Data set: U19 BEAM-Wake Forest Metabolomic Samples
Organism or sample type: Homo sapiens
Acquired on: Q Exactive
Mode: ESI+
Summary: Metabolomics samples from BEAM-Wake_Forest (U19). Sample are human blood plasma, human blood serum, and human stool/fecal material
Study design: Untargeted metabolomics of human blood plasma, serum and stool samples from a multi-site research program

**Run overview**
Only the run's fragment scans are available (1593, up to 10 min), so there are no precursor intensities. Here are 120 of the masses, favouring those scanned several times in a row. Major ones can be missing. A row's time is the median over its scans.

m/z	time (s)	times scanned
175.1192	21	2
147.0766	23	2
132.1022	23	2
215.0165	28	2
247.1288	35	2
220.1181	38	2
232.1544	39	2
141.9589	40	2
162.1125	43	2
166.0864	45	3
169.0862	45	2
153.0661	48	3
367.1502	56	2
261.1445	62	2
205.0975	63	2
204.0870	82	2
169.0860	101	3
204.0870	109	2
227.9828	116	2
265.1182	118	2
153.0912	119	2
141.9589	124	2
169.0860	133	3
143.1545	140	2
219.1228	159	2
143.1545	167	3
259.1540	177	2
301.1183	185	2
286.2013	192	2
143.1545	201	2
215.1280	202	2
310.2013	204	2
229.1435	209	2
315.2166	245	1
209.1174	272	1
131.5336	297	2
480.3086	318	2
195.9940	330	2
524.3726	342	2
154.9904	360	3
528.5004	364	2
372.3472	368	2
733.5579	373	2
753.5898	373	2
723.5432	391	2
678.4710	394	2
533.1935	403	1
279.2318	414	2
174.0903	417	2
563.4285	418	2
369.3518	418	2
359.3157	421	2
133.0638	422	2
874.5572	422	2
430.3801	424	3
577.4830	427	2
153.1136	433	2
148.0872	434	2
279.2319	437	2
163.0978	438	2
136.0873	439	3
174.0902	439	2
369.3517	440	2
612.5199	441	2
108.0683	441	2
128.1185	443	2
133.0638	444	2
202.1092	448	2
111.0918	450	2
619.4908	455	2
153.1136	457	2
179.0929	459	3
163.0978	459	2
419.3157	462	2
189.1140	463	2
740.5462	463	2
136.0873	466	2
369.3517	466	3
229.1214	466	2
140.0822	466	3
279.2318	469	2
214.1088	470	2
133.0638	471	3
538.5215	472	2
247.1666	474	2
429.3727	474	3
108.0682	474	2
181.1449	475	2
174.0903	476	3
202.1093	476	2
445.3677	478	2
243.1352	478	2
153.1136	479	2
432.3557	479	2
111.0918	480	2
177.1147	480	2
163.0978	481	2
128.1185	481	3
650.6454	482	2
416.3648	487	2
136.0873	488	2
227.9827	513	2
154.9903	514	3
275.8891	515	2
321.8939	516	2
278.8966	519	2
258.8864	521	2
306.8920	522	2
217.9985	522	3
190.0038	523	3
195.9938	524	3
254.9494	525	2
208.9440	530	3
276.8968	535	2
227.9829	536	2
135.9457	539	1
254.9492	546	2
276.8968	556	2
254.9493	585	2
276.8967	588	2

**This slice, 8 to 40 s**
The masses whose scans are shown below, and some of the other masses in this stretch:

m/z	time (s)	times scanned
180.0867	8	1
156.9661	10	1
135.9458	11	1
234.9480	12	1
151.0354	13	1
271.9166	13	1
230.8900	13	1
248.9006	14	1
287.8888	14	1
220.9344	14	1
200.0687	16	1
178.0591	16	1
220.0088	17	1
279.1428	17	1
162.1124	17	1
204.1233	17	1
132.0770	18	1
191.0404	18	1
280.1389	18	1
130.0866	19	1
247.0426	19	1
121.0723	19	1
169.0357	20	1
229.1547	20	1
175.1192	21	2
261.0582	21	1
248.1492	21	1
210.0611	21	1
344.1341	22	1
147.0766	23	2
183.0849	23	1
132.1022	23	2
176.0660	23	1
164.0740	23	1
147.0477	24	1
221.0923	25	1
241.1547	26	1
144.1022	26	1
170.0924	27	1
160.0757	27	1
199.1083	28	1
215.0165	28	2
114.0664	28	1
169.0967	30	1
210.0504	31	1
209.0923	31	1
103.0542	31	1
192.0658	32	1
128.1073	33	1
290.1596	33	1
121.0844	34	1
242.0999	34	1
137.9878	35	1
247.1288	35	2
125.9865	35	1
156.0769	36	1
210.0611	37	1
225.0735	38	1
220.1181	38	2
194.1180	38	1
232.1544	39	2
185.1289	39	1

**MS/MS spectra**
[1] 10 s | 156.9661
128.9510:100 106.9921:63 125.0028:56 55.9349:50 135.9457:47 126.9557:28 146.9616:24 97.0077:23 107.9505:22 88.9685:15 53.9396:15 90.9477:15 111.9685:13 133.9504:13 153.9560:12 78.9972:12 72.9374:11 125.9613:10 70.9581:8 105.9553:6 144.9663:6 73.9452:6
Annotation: Likely inorganic or metal-containing ion. Confidence 0.80.

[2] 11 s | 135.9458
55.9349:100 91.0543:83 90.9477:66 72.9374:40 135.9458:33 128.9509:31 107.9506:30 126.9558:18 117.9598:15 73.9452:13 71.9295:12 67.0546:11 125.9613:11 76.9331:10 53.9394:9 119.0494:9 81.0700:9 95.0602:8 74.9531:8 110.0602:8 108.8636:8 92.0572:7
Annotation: Likely inorganic or metal-containing ion. Confidence 0.80.

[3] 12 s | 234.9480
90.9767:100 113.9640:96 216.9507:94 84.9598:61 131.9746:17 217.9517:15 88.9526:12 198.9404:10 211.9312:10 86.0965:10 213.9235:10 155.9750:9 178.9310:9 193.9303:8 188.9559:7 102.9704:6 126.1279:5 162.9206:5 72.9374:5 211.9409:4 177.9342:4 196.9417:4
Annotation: Likely inorganic or metal-containing ion. Confidence 0.80.

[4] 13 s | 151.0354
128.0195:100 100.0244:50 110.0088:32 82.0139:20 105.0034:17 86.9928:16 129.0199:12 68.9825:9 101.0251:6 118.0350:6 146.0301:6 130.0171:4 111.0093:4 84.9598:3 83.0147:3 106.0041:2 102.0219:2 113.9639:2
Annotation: Probably not a sample metabolite as such: magnesium adduct ion, MgC5H7N2O2+. Confidence 0.79.

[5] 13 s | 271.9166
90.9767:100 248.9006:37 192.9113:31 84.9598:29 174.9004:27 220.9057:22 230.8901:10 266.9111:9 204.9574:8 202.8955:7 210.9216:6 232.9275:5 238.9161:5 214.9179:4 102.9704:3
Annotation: Likely inorganic or metal-containing ion. Confidence 0.80.

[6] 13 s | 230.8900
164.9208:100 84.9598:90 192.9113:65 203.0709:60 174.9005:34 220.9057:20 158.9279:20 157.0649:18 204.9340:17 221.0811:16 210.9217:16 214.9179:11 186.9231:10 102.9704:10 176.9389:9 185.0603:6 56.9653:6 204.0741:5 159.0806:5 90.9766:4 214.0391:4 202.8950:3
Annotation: Likely inorganic or metal-containing ion. Confidence 0.80.

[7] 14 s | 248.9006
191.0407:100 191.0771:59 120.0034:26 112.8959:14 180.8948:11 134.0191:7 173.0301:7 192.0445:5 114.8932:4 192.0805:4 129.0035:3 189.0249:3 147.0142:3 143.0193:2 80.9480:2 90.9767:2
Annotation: Likely inorganic or metal-containing ion. This scan alone may not settle the call. Confidence 0.78.

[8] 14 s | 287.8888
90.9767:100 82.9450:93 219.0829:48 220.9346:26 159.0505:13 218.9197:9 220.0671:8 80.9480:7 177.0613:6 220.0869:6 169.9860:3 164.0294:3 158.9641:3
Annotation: Likely inorganic or metal-containing ion. Confidence 0.80.

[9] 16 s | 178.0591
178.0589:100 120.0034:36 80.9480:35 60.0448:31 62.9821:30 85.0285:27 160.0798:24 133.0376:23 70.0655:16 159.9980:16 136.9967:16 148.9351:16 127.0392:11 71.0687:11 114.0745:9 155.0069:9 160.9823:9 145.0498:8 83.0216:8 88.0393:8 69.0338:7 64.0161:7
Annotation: Precursor loses CH3NO to 133.0376. By mass alone: 127.0392 C6H7O3+, 88.0393 C3H6NO2+, 85.0285 C4H5O2+, 70.0655 C4H8N+, 69.0338 C4H5O+, 60.0448 C2H6NO+.

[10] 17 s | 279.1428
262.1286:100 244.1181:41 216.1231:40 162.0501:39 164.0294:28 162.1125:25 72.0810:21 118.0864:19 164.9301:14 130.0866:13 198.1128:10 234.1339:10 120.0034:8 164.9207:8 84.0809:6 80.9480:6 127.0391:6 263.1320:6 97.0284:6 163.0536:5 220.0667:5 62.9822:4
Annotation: Tentative composition C11H20N4NaO3+. This ion alone may not settle the call.

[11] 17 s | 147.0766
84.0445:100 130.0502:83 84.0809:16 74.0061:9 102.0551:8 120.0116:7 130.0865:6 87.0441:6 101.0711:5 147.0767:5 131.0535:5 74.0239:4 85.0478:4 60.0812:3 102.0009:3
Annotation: Glutamine, C5H10N2O3, [M+H]+, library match (level 2). SMILES N=C(O)CCC(N)C(=O)O. Compound class: Carboxylic acids and derivatives.
Peak formulas, by exact mass:
- 84.0445: C4H6NO+
- 101.0711: C4H9N2O+
- 102.0551: C4H8NO2+
- 130.0502: C5H8NO3+
- 147.0767: C5H11N2O3+ (precursor)

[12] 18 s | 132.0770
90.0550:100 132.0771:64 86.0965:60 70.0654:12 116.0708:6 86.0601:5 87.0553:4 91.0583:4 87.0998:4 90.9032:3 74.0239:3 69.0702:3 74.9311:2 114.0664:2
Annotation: Likely Creatine, CN(CC(=O)O)C(=N)N (C4H9N3O2, [M+H]+). Confidence 0.89. Class: Carboxylic acids and derivatives.
Possible structures for C4H9N3O2 [M+H]+ (probability):
- Creatine, CN(CC(=O)O)C(=N)N 89%
- something else 11%
Peak formulas, by exact mass:
- 87.0553: C3H7N2O+
- 90.0550: C3H8NO2+
- 132.0771: C4H10N3O2+ (precursor)

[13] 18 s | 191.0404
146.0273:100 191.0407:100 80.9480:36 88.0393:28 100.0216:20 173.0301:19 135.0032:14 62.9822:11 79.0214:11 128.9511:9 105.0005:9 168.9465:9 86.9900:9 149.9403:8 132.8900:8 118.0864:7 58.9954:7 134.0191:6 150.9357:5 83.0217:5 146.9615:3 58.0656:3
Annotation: Comes out with scan 11, and together they fit one molecule, C5H10N2O3, as [M+H]+ there and [M+2Na-H]+ here. Going by this scan only: Precursor loses H2O to 173.0301.

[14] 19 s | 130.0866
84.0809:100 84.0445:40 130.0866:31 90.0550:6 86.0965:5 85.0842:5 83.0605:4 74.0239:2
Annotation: Tentatively Pipecolic acid, O=C(O)C1CCCCN1 (C6H11NO2, [M+H]+). Confidence 0.69. Class: Carboxylic acids and derivatives.
Possible structures for C6H11NO2 [M+H]+ (probability):
- Pipecolic acid, O=C(O)C1CCCCN1 69%
- something else 31%
Peak formulas, by exact mass:
- 84.0445: C4H6NO+
- 84.0809: C5H10N+
- 86.0965: C5H12N+
- 90.0550: C3H8NO2+
- 130.0866: C6H12NO2+ (precursor)

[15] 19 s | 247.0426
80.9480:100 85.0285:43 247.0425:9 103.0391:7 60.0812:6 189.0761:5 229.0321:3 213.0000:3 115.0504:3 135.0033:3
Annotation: Tentative composition C7H12NaO8+. This spectrum alone may not be enough to confirm it. Some main peaks are unassigned, so the spectrum may be mixed.

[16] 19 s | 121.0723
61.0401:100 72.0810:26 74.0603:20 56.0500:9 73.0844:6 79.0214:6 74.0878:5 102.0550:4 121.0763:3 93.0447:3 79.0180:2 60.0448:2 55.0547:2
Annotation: Tentative composition C2H9N4O2+. This scan alone may not settle the call. Confidence 0.87.

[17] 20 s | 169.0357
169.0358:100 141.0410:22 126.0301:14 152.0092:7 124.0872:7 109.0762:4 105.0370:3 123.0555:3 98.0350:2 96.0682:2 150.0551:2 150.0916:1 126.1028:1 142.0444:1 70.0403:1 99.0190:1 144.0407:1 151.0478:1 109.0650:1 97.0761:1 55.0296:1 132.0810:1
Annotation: Likely Uric acid, O=c1[nH]c(=O)c2[nH]c(O)nc2[nH]1 (C5H4N4O3, [M+H]+). Confidence 0.86. Class: Imidazopyrimidines.
Possible structures for C5H4N4O3 [M+H]+ (probability):
- Uric acid, O=c1[nH]c(=O)c2[nH]c(O)nc2[nH]1 86%
- 2,4-dihydro-1H-pyrazolo[4,3-d]pyrimidine-3,5,7-trione, O=c1[nH]c(=O)c2[nH][nH]c(=O)c2[nH]1 4%
- something else 10%
Peak formulas, by exact mass:
- 98.0350: C3H4N3O+
- 99.0190: C3H3N2O2+
- 126.0301: C4H4N3O2+
- 141.0410: C4H5N4O2+
- 169.0358: C5H5N4O3+ (precursor)

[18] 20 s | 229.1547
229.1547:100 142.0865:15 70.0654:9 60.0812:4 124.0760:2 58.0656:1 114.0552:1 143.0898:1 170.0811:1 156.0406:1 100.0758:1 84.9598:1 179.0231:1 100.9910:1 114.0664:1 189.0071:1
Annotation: Likely Tmap, CC(C(=O)N1CCCC1C(=O)[O-])[N+](C)(C)C (C11H21N2O3, [M]+). Confidence 0.70. Class: Carboxylic acids and derivatives.
Possible structures for C11H20N2O3 [M]+ (probability):
- Tmap, CC(C(=O)N1CCCC1C(=O)[O-])[N+](C)(C)C 70%
- something else 30%
Peak formulas, by exact mass:
- 58.0656: C3H8N+
- 60.0812: C3H10N+ protonated trimethylamine
- 70.0654: C4H8N+ pyrrolinium (proline/pyrrolidine immonium)
- 100.0758: C5H10NO+
- 114.0552: C5H8NO2+
- 124.0760: C7H10NO+
- 142.0865: C7H12NO2+
- 170.0811: C8H12NO3+
- 229.1547: C11H21N2O3+ (precursor)

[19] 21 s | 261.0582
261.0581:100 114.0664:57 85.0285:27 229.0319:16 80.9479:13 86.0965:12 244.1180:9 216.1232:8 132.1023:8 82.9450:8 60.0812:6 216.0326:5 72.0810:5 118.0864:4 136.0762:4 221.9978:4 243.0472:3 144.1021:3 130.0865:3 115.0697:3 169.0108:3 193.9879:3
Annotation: Precursor loses CH4O to 229.0319. By mass alone: 114.0664 C4H8N3O+, 85.0285 C4H5O2+, 60.0812 C3H10N+.

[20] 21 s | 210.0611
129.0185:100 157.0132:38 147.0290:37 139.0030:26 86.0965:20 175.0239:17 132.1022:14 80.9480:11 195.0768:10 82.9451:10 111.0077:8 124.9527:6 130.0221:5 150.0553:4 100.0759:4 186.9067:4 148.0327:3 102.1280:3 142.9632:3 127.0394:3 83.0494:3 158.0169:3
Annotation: Likely Citric acid, O=C(O)CC(O)(CC(=O)O)C(=O)O (C6H8O7, [M+NH4]+). Confidence 0.89. Class: Carboxylic acids and derivatives.
Possible structures for C6H8O7 [M+NH4]+ (probability):
- Citric acid, O=C(O)CC(O)(CC(=O)O)C(=O)O 89%
- something else 11%
Peak formulas, by exact mass:
- 111.0077: C5H3O3+
- 129.0185: C5H5O4+
- 147.0290: C5H7O5+
- 157.0132: C6H5O5+
- 175.0239: C6H7O6+

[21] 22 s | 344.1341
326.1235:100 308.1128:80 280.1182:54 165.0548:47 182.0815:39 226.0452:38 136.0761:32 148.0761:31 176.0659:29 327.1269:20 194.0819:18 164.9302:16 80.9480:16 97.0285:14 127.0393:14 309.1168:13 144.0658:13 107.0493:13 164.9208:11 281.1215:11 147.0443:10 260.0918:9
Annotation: Ion C15H22NO8+, likely [M+H]+ of C15H21NO8; structure open. Confidence 0.95. Class: Carboxylic acids and derivatives.
Possible structures for C15H21NO8 [M+H]+ (probability):
- N-(1-deoxy-fructopyranos-1-yl)-tyrosine betaine, O=C(O)C(Cc1ccc(O)cc1)NCC1(O)OCC(O)C(O)C1O 18%
- N-Fructosyl tyrosine, O=C(O)C(Cc1ccc(O)cc1)NCC1(O)OC(CO)C(O)C1O 17%
- O=C(O)C(Cc1ccc(O)cc1)NCC(=O)C(O)C(O)C(O)CO 3%
- something else 62%
Peak formulas, by exact mass:
- 97.0285: C5H5O2+
- 107.0493: C7H7O+
- 127.0393: C6H7O3+
- 136.0761: C8H10NO+
- 144.0658: C6H10NO3+
- 147.0443: C9H7O2+
- 148.0761: C9H10NO+
- 165.0548: C9H9O3+
- 182.0815: C9H12NO3+
- 194.0819: C10H12NO3+
- 260.0918: C14H14NO4+
- 280.1182: C14H18NO5+
- 308.1128: C15H18NO6+
- 326.1235: C15H20NO7+

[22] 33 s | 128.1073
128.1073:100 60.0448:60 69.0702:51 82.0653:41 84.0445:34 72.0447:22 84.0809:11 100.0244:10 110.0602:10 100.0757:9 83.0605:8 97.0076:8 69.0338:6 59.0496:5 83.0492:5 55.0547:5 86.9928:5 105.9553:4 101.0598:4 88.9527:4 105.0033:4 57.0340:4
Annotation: Tentative composition C7H14NO+. Confidence 0.71.
Peak formulas, by exact mass:
- 55.0547: C4H7+
- 57.0340: C3H5O+
- 59.0496: C3H7O+
- 60.0448: C2H6NO+
- 69.0338: C4H5O+
- 69.0702: C5H9+
- 72.0447: C3H6NO+
- 82.0653: C5H8N+
- 83.0492: C5H7O+
- 84.0445: C4H6NO+
- 84.0809: C5H10N+
- 100.0757: C5H10NO+
- 128.1073: C7H14NO+ (precursor)

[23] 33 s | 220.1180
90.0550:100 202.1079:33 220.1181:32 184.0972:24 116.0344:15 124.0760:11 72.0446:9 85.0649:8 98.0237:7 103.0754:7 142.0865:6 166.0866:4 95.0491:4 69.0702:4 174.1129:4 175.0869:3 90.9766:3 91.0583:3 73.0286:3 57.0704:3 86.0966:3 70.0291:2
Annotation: Level 2: pantothenic acid | C9H17NO5 | [M+H]+ | CC(C)(CO)C(O)C(=O)NCCC(=O)O. Belongs to Organooxygen compounds.
Peak formulas, by exact mass:
- 57.0704: C4H9+
- 69.0702: C5H9+
- 70.0291: C3H4NO+
- 72.0446: C3H6NO+
- 73.0286: C3H5O2+
- 85.0649: C5H9O+
- 86.0966: C5H12N+
- 90.0550: C3H8NO2+
- 95.0491: C6H7O+
- 98.0237: C4H4NO2+
- 103.0754: C5H11O2+ (piece *C(O)C(C)(C)CO)
- 116.0344: C4H6NO3+ (piece *C(=O)NCCC(=O)O)
- 124.0760: C7H10NO+
- 142.0865: C7H12NO2+
- 166.0866: C9H12NO2+
- 174.1129: C8H16NO3+
- 184.0972: C9H14NO3+
- 202.1079: C9H16NO4+
- 220.1181: C9H18NO5+ (precursor)

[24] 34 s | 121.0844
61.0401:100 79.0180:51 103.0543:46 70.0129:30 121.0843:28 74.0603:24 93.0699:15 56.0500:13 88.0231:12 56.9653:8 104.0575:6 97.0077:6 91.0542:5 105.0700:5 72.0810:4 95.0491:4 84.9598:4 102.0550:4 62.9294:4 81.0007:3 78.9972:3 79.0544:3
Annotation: By mass alone: 74.0603 C3H8NO+.

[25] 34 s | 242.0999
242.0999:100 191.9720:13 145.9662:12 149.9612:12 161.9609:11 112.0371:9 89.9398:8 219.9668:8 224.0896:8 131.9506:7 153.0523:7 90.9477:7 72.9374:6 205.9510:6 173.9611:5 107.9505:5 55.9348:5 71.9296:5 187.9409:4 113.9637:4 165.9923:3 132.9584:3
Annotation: Elutes with scan 23, and the two masses fit one molecule, C9H17NO5, as [M+H]+ there and [M+Na]+ here. The ion is then C9H17NNaO5+.

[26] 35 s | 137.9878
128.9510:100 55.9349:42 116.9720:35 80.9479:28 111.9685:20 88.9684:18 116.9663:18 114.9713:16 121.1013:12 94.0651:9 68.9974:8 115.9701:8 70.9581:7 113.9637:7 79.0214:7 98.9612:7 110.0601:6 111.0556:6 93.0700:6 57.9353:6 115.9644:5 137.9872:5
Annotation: Likely inorganic or metal-containing ion. Confidence 0.80.

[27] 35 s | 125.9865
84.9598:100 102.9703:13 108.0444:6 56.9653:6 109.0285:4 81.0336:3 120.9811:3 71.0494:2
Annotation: Probably not a sample metabolite as such: calcium adduct ion, CaC3H4NO2+. Confidence 0.65.

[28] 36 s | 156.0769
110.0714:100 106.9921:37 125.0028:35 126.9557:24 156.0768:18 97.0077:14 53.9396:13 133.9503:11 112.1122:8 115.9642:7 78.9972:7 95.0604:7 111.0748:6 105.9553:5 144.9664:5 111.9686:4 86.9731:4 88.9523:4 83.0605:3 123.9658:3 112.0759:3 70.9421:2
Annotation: histidine, NC(Cc1c[nH]cn1)C(=O)O; C6H9N3O2, [M+H]+. No standard was run. Some main peaks are unassigned, so the spectrum may be mixed.

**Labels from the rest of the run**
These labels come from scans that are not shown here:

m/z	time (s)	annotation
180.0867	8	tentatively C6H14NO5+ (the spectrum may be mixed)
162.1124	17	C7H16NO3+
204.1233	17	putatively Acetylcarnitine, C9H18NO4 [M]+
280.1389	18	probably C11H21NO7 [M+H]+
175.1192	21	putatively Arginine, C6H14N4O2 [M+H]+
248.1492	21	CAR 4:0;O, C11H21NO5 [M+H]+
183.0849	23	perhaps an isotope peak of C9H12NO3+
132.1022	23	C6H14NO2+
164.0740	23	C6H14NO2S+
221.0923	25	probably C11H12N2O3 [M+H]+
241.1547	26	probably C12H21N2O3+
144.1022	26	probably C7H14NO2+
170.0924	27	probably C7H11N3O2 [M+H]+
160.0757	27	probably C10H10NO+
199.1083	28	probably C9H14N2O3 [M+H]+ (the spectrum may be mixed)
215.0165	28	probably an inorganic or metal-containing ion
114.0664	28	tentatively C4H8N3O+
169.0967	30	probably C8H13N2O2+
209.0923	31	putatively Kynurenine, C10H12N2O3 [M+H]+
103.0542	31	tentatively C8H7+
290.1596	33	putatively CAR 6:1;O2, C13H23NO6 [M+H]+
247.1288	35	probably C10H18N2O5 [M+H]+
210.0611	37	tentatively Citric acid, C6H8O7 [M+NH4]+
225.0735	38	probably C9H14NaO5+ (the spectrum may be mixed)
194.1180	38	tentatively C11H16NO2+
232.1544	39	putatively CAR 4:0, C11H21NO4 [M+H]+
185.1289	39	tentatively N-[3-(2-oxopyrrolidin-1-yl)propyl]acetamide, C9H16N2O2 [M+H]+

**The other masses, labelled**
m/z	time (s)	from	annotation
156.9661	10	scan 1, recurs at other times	probably an inorganic or metal-containing ion (perhaps background, or a peak's tail)
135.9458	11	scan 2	probably an inorganic or metal-containing ion
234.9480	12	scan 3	probably an inorganic or metal-containing ion
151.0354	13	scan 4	probably a magnesium adduct ion
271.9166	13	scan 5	probably an inorganic or metal-containing ion
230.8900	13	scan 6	probably an inorganic or metal-containing ion
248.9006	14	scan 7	probably an inorganic or metal-containing ion
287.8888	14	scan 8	probably an inorganic or metal-containing ion
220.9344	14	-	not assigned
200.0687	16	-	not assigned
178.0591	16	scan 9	not assigned
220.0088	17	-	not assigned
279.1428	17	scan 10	tentatively C11H20N4NaO3+
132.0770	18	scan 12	likely Creatine, C4H9N3O2 [M+H]+
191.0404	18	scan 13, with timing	probably [M+2Na-H]+ of the molecule that gives 147.0766 (putatively Glutamine)
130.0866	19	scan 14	tentatively Pipecolic acid, C6H11NO2 [M+H]+
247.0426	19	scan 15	tentatively C7H12NaO8+ (the spectrum may be mixed)
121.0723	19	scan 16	tentatively C2H9N4O2+
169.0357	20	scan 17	likely Uric acid, C5H4N4O3 [M+H]+
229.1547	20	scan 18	likely Tmap, C11H21N2O3 [M]+
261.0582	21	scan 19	not assigned
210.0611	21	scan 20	likely Citric acid, C6H8O7 [M+NH4]+
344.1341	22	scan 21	probably C15H21NO8 [M+H]+
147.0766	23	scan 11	putatively Glutamine, C5H10N2O3 [M+H]+
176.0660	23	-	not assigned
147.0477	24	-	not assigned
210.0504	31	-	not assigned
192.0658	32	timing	probably [M+H-NH3]+ of the molecule that gives 209.0923 (putatively Kynurenine)
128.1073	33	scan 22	tentatively C7H14NO+
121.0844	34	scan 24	not assigned
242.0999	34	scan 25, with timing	probably [M+Na]+ of the molecule that gives 220.1181 (putatively pantothenic acid)
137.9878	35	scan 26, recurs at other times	probably an inorganic or metal-containing ion (perhaps background, or a peak's tail)
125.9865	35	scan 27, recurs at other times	probably a calcium adduct ion (perhaps background, or a peak's tail)
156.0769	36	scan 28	likely histidine, C6H9N3O2 [M+H]+ (the spectrum may be mixed)
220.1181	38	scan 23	putatively pantothenic acid, C9H17NO5 [M+H]+

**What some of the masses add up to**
- At 23 s, 2 masses probably come from one molecule, putatively Glutamine (C5H10N2O3): 147.0766 [M+H]+ and 191.0404 [M+2Na-H]+.
- At 31 s, 2 masses probably come from one molecule, putatively Kynurenine (C10H12N2O3): 209.0923 [M+H]+ and 192.0658 [M+H-NH3]+.
- At 38 s, 2 masses probably come from one molecule, putatively pantothenic acid (C9H17NO5): 220.1181 [M+H]+ and 242.0999 [M+Na]+.